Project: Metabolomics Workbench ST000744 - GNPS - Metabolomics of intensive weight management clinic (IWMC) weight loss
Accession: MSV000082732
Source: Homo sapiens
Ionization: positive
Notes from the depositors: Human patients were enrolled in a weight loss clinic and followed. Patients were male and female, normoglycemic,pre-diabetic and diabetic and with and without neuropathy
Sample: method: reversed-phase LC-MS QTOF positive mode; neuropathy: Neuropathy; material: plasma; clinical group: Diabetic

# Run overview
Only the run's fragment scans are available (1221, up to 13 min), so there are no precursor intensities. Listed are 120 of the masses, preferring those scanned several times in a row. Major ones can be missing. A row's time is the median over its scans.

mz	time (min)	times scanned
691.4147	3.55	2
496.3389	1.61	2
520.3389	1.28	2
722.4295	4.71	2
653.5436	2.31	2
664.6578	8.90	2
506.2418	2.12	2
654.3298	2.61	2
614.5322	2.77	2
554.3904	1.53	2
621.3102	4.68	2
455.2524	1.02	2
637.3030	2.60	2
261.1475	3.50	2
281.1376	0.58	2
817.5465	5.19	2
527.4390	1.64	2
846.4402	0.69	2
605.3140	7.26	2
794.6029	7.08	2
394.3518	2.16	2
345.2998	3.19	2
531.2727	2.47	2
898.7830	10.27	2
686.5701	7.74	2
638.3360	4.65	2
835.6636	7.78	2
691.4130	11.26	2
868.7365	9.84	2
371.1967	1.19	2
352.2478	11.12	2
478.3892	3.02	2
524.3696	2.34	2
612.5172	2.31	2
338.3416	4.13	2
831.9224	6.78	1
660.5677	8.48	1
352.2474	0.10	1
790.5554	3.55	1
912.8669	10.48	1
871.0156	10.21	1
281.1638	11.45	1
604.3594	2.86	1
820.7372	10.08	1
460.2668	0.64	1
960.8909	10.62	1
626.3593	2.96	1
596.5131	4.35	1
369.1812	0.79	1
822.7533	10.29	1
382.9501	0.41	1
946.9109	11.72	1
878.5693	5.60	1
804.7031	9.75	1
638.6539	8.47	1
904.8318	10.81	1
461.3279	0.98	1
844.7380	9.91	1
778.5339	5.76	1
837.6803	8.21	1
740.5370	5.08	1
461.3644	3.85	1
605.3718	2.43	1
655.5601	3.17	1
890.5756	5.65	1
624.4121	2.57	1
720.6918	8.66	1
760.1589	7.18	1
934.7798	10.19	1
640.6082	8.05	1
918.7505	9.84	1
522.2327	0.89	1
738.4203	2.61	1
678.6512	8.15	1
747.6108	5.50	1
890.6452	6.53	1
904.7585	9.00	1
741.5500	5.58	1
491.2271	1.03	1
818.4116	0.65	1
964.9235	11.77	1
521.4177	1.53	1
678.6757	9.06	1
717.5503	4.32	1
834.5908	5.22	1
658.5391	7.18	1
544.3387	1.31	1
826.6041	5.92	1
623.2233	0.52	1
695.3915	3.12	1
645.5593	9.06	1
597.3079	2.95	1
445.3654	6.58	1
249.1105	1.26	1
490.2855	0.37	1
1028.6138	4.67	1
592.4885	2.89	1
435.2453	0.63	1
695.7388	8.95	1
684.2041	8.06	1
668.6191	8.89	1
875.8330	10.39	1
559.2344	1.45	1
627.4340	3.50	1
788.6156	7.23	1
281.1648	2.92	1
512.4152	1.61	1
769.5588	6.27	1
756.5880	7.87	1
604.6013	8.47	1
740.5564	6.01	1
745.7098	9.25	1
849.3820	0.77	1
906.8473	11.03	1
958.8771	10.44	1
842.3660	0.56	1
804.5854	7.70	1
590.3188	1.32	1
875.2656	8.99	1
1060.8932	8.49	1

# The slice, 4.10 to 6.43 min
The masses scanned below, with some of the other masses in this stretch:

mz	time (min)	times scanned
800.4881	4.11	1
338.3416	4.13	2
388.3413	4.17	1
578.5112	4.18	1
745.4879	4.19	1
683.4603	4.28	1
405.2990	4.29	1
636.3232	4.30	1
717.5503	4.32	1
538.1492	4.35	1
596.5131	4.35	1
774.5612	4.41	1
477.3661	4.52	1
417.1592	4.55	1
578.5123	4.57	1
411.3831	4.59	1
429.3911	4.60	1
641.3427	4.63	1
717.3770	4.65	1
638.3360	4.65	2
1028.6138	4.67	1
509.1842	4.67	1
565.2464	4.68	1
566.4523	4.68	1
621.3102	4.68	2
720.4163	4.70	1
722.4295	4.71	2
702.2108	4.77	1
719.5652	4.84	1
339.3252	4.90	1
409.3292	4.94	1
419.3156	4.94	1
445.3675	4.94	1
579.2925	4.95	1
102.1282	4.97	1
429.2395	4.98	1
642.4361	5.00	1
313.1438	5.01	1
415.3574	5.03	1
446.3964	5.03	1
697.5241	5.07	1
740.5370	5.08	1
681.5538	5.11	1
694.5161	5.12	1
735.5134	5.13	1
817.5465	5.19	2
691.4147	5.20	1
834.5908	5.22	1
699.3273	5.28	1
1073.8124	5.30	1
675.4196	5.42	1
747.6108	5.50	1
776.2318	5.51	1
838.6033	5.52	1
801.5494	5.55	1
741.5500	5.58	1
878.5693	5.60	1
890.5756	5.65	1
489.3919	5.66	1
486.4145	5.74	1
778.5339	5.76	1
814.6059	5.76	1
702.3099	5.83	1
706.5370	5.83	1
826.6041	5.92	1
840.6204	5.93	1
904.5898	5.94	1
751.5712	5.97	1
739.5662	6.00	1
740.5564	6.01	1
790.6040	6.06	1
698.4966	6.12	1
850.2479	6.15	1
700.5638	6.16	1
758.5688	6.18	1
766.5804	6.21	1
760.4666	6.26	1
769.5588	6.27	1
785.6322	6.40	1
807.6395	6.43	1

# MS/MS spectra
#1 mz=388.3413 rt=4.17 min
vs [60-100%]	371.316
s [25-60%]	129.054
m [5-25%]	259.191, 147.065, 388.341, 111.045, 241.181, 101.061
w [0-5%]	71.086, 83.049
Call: Likely Di(2-ethylhexyl) adipate, CCCCC(CC)COC(=O)CCCCC(=O)OCC(CC)CCCC (C22H42O4, [M+NH4]+). Class: Fatty Acyls.
Structure candidates for C22H42O4 [M+NH4]+, most likely first: 0.85 Di(2-ethylhexyl) adipate, CCCCC(CC)COC(=O)CCCCC(=O)OCC(CC)CCCC; 0.07 Dioctyl adipate, CCCCCCCCOC(=O)CCCCC(=O)OCCCCCCCC; 0.08 not listed
Peak formulas, by exact mass: m/z 111.045 C6H7O2+; m/z 129.054 C6H9O3+; m/z 147.065 C6H11O4+; m/z 259.191 C14H27O4+ (*OC(=O)CCCCC(=O)OCC(CC)CCCC); m/z 371.316 C22H43O4+ loss of NH3; m/z 388.341 C22H46NO4+ (precursor)

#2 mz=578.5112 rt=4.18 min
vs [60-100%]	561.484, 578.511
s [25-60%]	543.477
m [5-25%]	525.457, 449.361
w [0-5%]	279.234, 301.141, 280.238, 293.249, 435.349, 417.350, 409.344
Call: Losses from the precursor: H2O + NH3 to 543.477. Tentative formulas, best first: C34H69NNaO4+, score 0.09.

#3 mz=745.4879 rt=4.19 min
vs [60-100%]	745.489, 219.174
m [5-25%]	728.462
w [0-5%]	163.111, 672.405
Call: [M+NH4]+ of C44H61N3O6; best candidate, uncertain: CC(C)(C)c1cc(Cn2c(=O)n(Cc3cc(C(C)(C)C)c(O)c(C(C)(C)C)c3)c(=O)n(Cc3cc(C(C)(C)C)c(O)c(C(C)(C)C)c3)c2=O)ccc1O. Class: Benzene and substituted derivatives.
Structure candidates for C44H61N3O6 [M+NH4]+, most likely first: 0.67 CC(C)(C)c1cc(Cn2c(=O)n(Cc3cc(C(C)(C)C)c(O)c(C(C)(C)C)c3)c(=O)n(Cc3cc(C(C)(C)C)c(O)c(C(C)(C)C)c3)c2=O)ccc1O; 0.33 not listed
Peak formulas, by exact mass: m/z 163.111 C11H15O+; m/z 219.174 C15H23O+; m/z 728.462 C44H62N3O6+ loss of NH3; m/z 745.489 C44H65N4O6+ (precursor)

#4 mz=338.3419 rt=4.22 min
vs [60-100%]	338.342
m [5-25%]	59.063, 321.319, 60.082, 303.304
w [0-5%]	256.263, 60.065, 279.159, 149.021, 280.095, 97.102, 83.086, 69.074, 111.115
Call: Composition C22H44NO+; not identified further.

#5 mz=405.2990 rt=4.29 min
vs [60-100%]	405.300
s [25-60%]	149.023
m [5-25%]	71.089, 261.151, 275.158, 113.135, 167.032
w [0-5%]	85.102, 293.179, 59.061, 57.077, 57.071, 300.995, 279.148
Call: Tentative composition C25H41O4+. This scan alone may not settle the call.

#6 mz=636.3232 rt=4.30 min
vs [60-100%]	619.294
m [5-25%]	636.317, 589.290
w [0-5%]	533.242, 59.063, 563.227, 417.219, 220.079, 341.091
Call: No confident match or formula.

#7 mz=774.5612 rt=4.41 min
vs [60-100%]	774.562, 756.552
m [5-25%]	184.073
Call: Likely the lipid PC 34:2;O (C42H80NO9P, [M+H]+).
Peak formulas, by exact mass: m/z 184.073 C5H15NO4P+; m/z 756.552 C42H79NO8P+ loss of H2O; m/z 774.562 C42H81NO9P+ (precursor)

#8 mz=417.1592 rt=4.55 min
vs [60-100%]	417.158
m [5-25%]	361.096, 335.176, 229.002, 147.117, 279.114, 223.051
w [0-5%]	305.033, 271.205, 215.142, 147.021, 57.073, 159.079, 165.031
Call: Likely CC(C)(C)c1ccc(OP2OCC3(COP(O)OC3)CO2)c(C(C)(C)C)c1 (C19H30O6P2, [M+H]+). Class: Benzene and substituted derivatives.
Structure candidates for C19H30O6P2 [M+H]+, most likely first: 0.79 CC(C)(C)c1ccc(OP2OCC3(COP(O)OC3)CO2)c(C(C)(C)C)c1; 0.21 not listed
Peak formulas, by exact mass: m/z 147.021 C5H8O3P+; m/z 147.117 C11H15+; m/z 223.051 C11H12O3P+; m/z 229.002 C5H11O6P2+ (*OP1OCC2(COP(O)OC2)CO1); m/z 279.114 C15H20O3P+; m/z 305.033 C11H15O6P2+; m/z 335.176 C19H28O3P+ loss of H3O3P; m/z 361.096 C15H23O6P2+ loss of C4H8; m/z 417.158 C19H31O6P2+ (precursor)

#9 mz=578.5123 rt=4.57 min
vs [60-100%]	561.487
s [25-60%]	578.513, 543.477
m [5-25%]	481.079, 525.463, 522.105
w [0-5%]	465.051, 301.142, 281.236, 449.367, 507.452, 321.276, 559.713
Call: C36H68NO4+; most likely C36H64O4 as [M+NH4]+. No structure assigned. Class: Fatty Acyls. This scan alone may not settle the call.
Structure candidates for C36H64O4 [M+NH4]+, most likely first: 0.26 CCCCCCC1C=CC(CCCCCCCC(=O)O)C(C=CCCCCCCCC(=O)O)C1CCCCCC; 0.11 CCCCCC1C=CC(CCCCCCCCC(=O)O)C(CC=CCCCCCCCC(=O)O)C1CCCCC; 0.10 CCCCCC=CCC1C(CCCCCC)C=CC(CCCCCCCC(=O)O)C1CCCCCCCC(=O)O; 0.03 CCCCCCCCC1C=CC(CCCCCC(=O)O)C(CC=CCCCCC(=O)O)C1CCCCCCCC; 0.03 CCCCCC=CC1C(CCCCC)C=CC(CCCCCCCCC(=O)O)C1CCCCCCCCC(=O)O; 0.47 not listed
Peak formulas, by exact mass: m/z 543.477 C36H63O3+ loss of H2O + NH3; m/z 561.487 C36H65O4+ loss of NH3; m/z 578.513 C36H68NO4+ (precursor)

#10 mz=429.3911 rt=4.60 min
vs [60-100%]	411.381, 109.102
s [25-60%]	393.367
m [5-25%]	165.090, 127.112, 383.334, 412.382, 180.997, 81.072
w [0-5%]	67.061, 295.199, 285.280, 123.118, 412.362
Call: Losses from the precursor: H2O to 411.381. By mass alone: 127.112 C8H15O+, 109.102 C8H13+.

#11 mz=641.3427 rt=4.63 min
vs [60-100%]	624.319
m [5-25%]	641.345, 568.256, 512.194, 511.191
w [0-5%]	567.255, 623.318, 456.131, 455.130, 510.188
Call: Losses from the precursor: NH3 to 624.319. Tentative formulas, best first: C35H49N2O9+, score 0.37; C30H54N2NaO9S+, score 0.21.

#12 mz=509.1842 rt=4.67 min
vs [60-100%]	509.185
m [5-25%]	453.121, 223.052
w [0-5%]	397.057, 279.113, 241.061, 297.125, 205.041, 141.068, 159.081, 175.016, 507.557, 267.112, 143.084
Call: Reads as metal adduct ion.

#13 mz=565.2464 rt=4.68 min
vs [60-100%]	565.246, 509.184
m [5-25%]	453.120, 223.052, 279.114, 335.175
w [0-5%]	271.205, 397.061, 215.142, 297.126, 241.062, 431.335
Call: Tentative composition C29H43O7P2+.
Peak formulas, by exact mass: m/z 215.142 C15H19O+; m/z 223.052 C11H12O3P+; m/z 271.205 C19H27O+; m/z 279.114 C15H20O3P+; m/z 335.175 C12H33O6P2+; m/z 397.061 C17H19O7P2+; m/z 509.184 C25H35O7P2+ loss of C4H8; m/z 565.246 C29H43O7P2+ (precursor)

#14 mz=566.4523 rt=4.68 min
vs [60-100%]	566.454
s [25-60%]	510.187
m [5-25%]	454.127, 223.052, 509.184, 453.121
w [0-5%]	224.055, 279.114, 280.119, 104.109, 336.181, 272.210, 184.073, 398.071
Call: Tentative composition C30H65NO6P+.

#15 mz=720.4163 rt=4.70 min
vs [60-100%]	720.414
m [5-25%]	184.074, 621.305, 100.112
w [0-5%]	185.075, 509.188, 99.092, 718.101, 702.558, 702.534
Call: By mass alone: 100.112 C6H14N+, 99.092 C5H11N2+.

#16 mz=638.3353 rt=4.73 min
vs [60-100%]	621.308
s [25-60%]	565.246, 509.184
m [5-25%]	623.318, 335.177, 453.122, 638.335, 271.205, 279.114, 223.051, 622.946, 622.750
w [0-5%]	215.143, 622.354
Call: Tentative composition C33H54NO7P2+.
Structure candidates for C33H50O7P2 [M+NH4]+, most likely first: 0.39 CC(C)(C)c1ccc(OP2OCC3(CO2)COP(=O)(Oc2ccc(C(C)(C)C)cc2C(C)(C)C)OC3)c(C(C)(C)C)c1; 0.61 not listed
Peak formulas, by exact mass: m/z 215.143 C15H19O+; m/z 223.051 C11H12O3P+; m/z 271.205 C19H27O+; m/z 279.114 C15H20O3P+; m/z 453.122 C21H27O7P2+; m/z 509.184 C25H35O7P2+; m/z 565.246 C29H43O7P2+ loss of C4H11N; m/z 621.308 C33H51O7P2+ loss of NH3; m/z 638.335 C33H54NO7P2+ (precursor)

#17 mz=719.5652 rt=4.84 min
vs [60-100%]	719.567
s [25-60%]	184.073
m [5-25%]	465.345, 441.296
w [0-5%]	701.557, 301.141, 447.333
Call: C39H80N2O7P+; most likely C39H79N2O7P as [M+H]+. No structure assigned.
Peak formulas, by exact mass: m/z 184.073 C5H15NO4P+; m/z 441.296 C21H46O7P+; m/z 465.345 C23H50N2O5P+; m/z 701.557 C39H78N2O6P+ loss of H2O; m/z 719.567 C39H80N2O7P+ (precursor)

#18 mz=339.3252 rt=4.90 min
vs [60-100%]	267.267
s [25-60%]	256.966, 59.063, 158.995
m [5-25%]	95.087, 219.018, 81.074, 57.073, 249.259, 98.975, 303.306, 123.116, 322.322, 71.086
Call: Losses from the precursor: 2 H2O to 303.306. By mass alone: 123.116 C9H15+, 71.086 C5H11+.

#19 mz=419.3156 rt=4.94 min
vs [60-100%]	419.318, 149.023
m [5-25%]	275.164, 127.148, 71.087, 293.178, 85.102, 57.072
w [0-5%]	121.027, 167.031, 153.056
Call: Likely Diisononyl phthalate, CC(C)CCCCCCOC(=O)c1ccccc1C(=O)OCCCCCCC(C)C or a close isomer (C26H42O4, [M+H]+). Class: Benzene and substituted derivatives.
Peak formulas, by exact mass: m/z 85.102 C6H13+; m/z 127.148 C9H19+; m/z 149.023 C8H5O3+; m/z 275.164 C17H23O3+; m/z 419.318 C26H43O4+ (precursor)

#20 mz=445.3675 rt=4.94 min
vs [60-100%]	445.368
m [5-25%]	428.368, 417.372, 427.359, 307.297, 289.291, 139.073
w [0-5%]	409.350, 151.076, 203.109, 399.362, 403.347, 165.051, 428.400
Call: Composition C29H49O3+; not identified further. This scan alone may not settle the call.

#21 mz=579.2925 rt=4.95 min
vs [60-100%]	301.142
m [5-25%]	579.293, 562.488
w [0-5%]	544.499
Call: Composition C32H44NaO8+; not identified further. This scan alone may not settle the call.
Peak formulas, by exact mass: m/z 301.142 C16H22NaO4+; m/z 579.293 C32H44NaO8+ (precursor)

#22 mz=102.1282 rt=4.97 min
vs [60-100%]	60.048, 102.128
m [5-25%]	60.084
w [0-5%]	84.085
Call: Tentative composition C6H16N+.

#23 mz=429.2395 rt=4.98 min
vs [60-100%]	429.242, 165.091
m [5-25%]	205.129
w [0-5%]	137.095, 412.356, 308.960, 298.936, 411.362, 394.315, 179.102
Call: Tentative composition C24H38KO4+. Another ion of the same compound would help confirm this.
Peak formulas, by exact mass: m/z 165.091 C10H13O2+; m/z 429.242 C24H38KO4+ (precursor)

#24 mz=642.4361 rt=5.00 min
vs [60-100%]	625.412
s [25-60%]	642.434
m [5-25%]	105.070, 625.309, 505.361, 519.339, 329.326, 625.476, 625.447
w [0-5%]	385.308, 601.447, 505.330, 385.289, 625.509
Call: Losses from the precursor: NH3 to 625.412. By mass alone: 105.070 C8H9+.

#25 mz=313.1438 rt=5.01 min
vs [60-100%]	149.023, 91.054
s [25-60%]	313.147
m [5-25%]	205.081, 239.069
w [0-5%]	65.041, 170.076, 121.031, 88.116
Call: By mass alone: 91.054 C7H7+. Tentative formulas, best first: C19H21O4+, score 0.39.

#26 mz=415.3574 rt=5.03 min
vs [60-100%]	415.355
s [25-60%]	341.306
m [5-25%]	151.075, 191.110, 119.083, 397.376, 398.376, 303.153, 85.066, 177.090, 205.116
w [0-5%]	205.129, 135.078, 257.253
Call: Tentative composition C28H47O2+. This scan alone may not settle the call.

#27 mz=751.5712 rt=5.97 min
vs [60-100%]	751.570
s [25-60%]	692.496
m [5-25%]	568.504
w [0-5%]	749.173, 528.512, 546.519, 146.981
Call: Composition C41H81N2NaO6P+; not identified further.

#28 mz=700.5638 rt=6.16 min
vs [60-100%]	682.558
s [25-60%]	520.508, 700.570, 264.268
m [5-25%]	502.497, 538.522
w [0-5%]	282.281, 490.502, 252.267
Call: Losses from the precursor: H2O to 682.558. Tentative formulas, best first: C47H74NO3+, score 0.43.

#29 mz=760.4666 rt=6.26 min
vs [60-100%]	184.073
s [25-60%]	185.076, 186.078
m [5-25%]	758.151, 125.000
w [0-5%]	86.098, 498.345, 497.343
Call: Tentative composition C41H72KNO7P+. Another ion of the same compound would help confirm this.

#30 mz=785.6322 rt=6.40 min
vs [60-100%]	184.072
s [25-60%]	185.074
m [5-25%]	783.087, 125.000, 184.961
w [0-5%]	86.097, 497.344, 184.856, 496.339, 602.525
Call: Tentative composition C45H88N2O6P+. The selected precursor is its M+2 isotope peak.

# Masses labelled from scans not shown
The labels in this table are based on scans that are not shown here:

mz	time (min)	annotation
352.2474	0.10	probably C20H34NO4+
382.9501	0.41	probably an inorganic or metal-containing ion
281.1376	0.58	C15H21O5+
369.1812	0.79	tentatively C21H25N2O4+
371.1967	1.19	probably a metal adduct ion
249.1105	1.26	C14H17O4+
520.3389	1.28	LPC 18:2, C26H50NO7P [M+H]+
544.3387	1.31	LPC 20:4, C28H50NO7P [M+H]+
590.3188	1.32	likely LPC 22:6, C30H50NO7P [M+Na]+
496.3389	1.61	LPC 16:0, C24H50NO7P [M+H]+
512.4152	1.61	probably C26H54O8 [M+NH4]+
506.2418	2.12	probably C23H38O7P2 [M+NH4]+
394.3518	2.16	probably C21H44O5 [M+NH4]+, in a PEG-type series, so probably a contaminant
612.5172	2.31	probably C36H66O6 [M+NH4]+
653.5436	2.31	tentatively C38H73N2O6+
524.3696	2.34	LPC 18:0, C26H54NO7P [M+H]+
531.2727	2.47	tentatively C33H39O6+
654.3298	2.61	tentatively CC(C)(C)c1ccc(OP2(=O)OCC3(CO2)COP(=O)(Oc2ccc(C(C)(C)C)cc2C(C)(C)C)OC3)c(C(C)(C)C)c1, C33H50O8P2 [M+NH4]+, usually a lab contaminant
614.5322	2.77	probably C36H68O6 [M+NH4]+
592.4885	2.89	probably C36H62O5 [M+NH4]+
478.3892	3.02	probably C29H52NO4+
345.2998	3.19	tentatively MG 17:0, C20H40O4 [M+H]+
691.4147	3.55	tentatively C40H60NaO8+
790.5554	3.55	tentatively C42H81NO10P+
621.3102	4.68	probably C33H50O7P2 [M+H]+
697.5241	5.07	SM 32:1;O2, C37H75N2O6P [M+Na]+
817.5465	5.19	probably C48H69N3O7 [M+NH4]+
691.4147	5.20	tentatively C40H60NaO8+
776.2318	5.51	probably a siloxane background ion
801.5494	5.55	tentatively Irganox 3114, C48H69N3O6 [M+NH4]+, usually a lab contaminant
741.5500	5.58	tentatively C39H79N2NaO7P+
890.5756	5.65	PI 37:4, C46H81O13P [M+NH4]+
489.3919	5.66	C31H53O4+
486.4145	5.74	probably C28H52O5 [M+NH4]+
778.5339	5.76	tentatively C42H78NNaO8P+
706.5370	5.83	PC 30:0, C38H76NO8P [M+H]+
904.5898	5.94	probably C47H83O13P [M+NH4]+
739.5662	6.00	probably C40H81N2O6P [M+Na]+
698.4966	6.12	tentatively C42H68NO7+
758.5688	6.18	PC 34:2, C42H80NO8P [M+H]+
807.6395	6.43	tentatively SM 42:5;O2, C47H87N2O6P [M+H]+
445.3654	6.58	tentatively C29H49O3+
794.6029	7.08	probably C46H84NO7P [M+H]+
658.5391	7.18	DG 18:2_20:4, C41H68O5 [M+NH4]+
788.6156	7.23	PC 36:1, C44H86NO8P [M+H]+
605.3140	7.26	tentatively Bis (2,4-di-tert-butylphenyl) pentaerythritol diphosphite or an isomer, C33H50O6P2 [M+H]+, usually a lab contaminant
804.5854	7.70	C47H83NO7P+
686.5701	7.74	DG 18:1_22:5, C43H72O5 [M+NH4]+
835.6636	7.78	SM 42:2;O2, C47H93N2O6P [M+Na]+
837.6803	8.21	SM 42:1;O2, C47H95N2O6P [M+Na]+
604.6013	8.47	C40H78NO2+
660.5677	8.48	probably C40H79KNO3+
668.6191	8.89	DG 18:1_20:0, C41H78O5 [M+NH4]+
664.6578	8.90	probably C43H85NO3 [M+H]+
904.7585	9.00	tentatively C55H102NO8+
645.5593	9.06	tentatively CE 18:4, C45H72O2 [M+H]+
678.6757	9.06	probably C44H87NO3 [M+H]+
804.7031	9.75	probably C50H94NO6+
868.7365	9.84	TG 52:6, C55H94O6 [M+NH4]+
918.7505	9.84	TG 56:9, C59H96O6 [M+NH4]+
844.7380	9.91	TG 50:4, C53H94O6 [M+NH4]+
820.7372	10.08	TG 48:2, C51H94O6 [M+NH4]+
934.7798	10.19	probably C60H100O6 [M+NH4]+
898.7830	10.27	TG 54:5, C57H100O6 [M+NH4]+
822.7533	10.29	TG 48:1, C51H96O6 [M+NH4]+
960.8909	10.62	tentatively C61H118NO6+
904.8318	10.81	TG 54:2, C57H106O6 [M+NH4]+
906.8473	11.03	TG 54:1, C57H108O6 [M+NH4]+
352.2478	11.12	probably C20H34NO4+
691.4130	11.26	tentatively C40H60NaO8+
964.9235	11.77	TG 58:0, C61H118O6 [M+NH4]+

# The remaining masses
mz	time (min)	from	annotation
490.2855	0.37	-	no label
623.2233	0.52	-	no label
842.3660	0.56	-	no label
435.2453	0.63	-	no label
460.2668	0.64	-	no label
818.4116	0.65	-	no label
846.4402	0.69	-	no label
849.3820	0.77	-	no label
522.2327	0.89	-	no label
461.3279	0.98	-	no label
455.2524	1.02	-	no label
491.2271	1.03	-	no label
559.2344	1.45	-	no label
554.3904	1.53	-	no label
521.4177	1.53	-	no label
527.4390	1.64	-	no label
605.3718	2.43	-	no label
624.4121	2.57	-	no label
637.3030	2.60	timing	probably [M+H]+ of the molecule that gives 654.3298 (C33H50O8P2), usually a lab contaminant
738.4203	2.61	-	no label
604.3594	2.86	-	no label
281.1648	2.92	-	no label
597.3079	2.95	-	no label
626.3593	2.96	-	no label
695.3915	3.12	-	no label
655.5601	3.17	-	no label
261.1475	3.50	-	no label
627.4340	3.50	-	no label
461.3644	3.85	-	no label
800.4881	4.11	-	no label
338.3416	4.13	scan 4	probably C22H44NO+
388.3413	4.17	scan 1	likely Di(2-ethylhexyl) adipate, C22H42O4 [M+NH4]+, usually a lab contaminant
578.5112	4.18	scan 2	no label
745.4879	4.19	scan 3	tentatively CC(C)(C)c1cc(Cn2c(=O)n(Cc3cc(C(C)(C)C)c(O)c(C(C)(C)C)c3)c(=O)n(Cc3cc(C(C)(C)C)c(O)c(C(C)(C)C)c3)c2=O)ccc1O, C44H61N3O6 [M+NH4]+, usually a lab contaminant
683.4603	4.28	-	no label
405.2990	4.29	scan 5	tentatively C25H41O4+
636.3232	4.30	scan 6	no label
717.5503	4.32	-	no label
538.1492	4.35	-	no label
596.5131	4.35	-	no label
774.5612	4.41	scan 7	likely PC 34:2;O, C42H80NO9P [M+H]+
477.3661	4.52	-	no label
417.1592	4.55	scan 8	likely CC(C)(C)c1ccc(OP2OCC3(COP(O)OC3)CO2)c(C(C)(C)C)c1, C19H30O6P2 [M+H]+, usually a lab contaminant
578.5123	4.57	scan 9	probably C36H64O4 [M+NH4]+
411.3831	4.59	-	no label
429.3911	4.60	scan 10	no label
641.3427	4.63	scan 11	no label
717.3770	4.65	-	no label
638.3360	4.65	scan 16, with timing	probably [M+NH4]+ of the molecule that gives 621.3102 (C33H50O7P2)
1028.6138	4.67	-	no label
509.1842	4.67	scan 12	probably a metal adduct ion
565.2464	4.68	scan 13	tentatively C29H43O7P2+
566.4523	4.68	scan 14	tentatively C30H65NO6P+
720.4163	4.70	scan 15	no label
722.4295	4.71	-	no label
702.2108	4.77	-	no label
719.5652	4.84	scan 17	probably C39H79N2O7P [M+H]+
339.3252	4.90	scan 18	no label
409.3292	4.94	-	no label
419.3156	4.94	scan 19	likely Diisononyl phthalate or an isomer, C26H42O4 [M+H]+, usually a lab contaminant
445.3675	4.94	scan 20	probably C29H49O3+
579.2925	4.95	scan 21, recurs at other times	probably C32H44NaO8+ (perhaps background, or a peak's tail)
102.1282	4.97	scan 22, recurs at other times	tentatively C6H16N+ (perhaps background, or a peak's tail)
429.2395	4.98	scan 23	tentatively C24H38KO4+
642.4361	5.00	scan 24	no label
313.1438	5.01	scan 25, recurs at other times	no label (perhaps background, or a peak's tail)
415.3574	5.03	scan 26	tentatively C28H47O2+
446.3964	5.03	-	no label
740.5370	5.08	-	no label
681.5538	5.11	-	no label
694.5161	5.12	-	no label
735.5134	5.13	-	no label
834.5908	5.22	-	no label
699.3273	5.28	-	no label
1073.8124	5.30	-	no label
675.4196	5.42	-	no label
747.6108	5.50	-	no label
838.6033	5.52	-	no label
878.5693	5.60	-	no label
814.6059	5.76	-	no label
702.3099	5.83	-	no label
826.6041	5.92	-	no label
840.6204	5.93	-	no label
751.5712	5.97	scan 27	probably C41H81N2NaO6P+
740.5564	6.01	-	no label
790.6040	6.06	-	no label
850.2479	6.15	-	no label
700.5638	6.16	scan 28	no label
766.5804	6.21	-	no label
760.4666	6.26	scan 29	tentatively C41H72KNO7P+
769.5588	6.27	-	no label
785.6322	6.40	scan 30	perhaps an isotope peak of C45H88N2O6P+
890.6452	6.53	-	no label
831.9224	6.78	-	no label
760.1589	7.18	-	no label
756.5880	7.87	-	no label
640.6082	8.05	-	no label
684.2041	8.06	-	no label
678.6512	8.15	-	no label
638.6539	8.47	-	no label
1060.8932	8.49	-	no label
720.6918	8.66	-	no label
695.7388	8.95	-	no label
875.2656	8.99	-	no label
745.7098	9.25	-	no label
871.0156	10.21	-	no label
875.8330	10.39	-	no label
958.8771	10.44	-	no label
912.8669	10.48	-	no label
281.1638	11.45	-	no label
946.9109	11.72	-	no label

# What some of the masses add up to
- At 2.61 min, 2 masses probably come from one molecule, tentatively CC(C)(C)c1ccc(OP2(=O)OCC3(CO2)COP(=O)(Oc2ccc(C(C)(C)C)cc2C(C)(C)C)OC3)c(C(C)(C)C)c1 (C33H50O8P2), usually a lab contaminant: 654.3298 [M+NH4]+ and 637.3030 [M+H]+.
- At 4.68 min, 2 masses probably come from one molecule, C33H50O7P2: 621.3102 [M+H]+ and 638.3360 [M+NH4]+.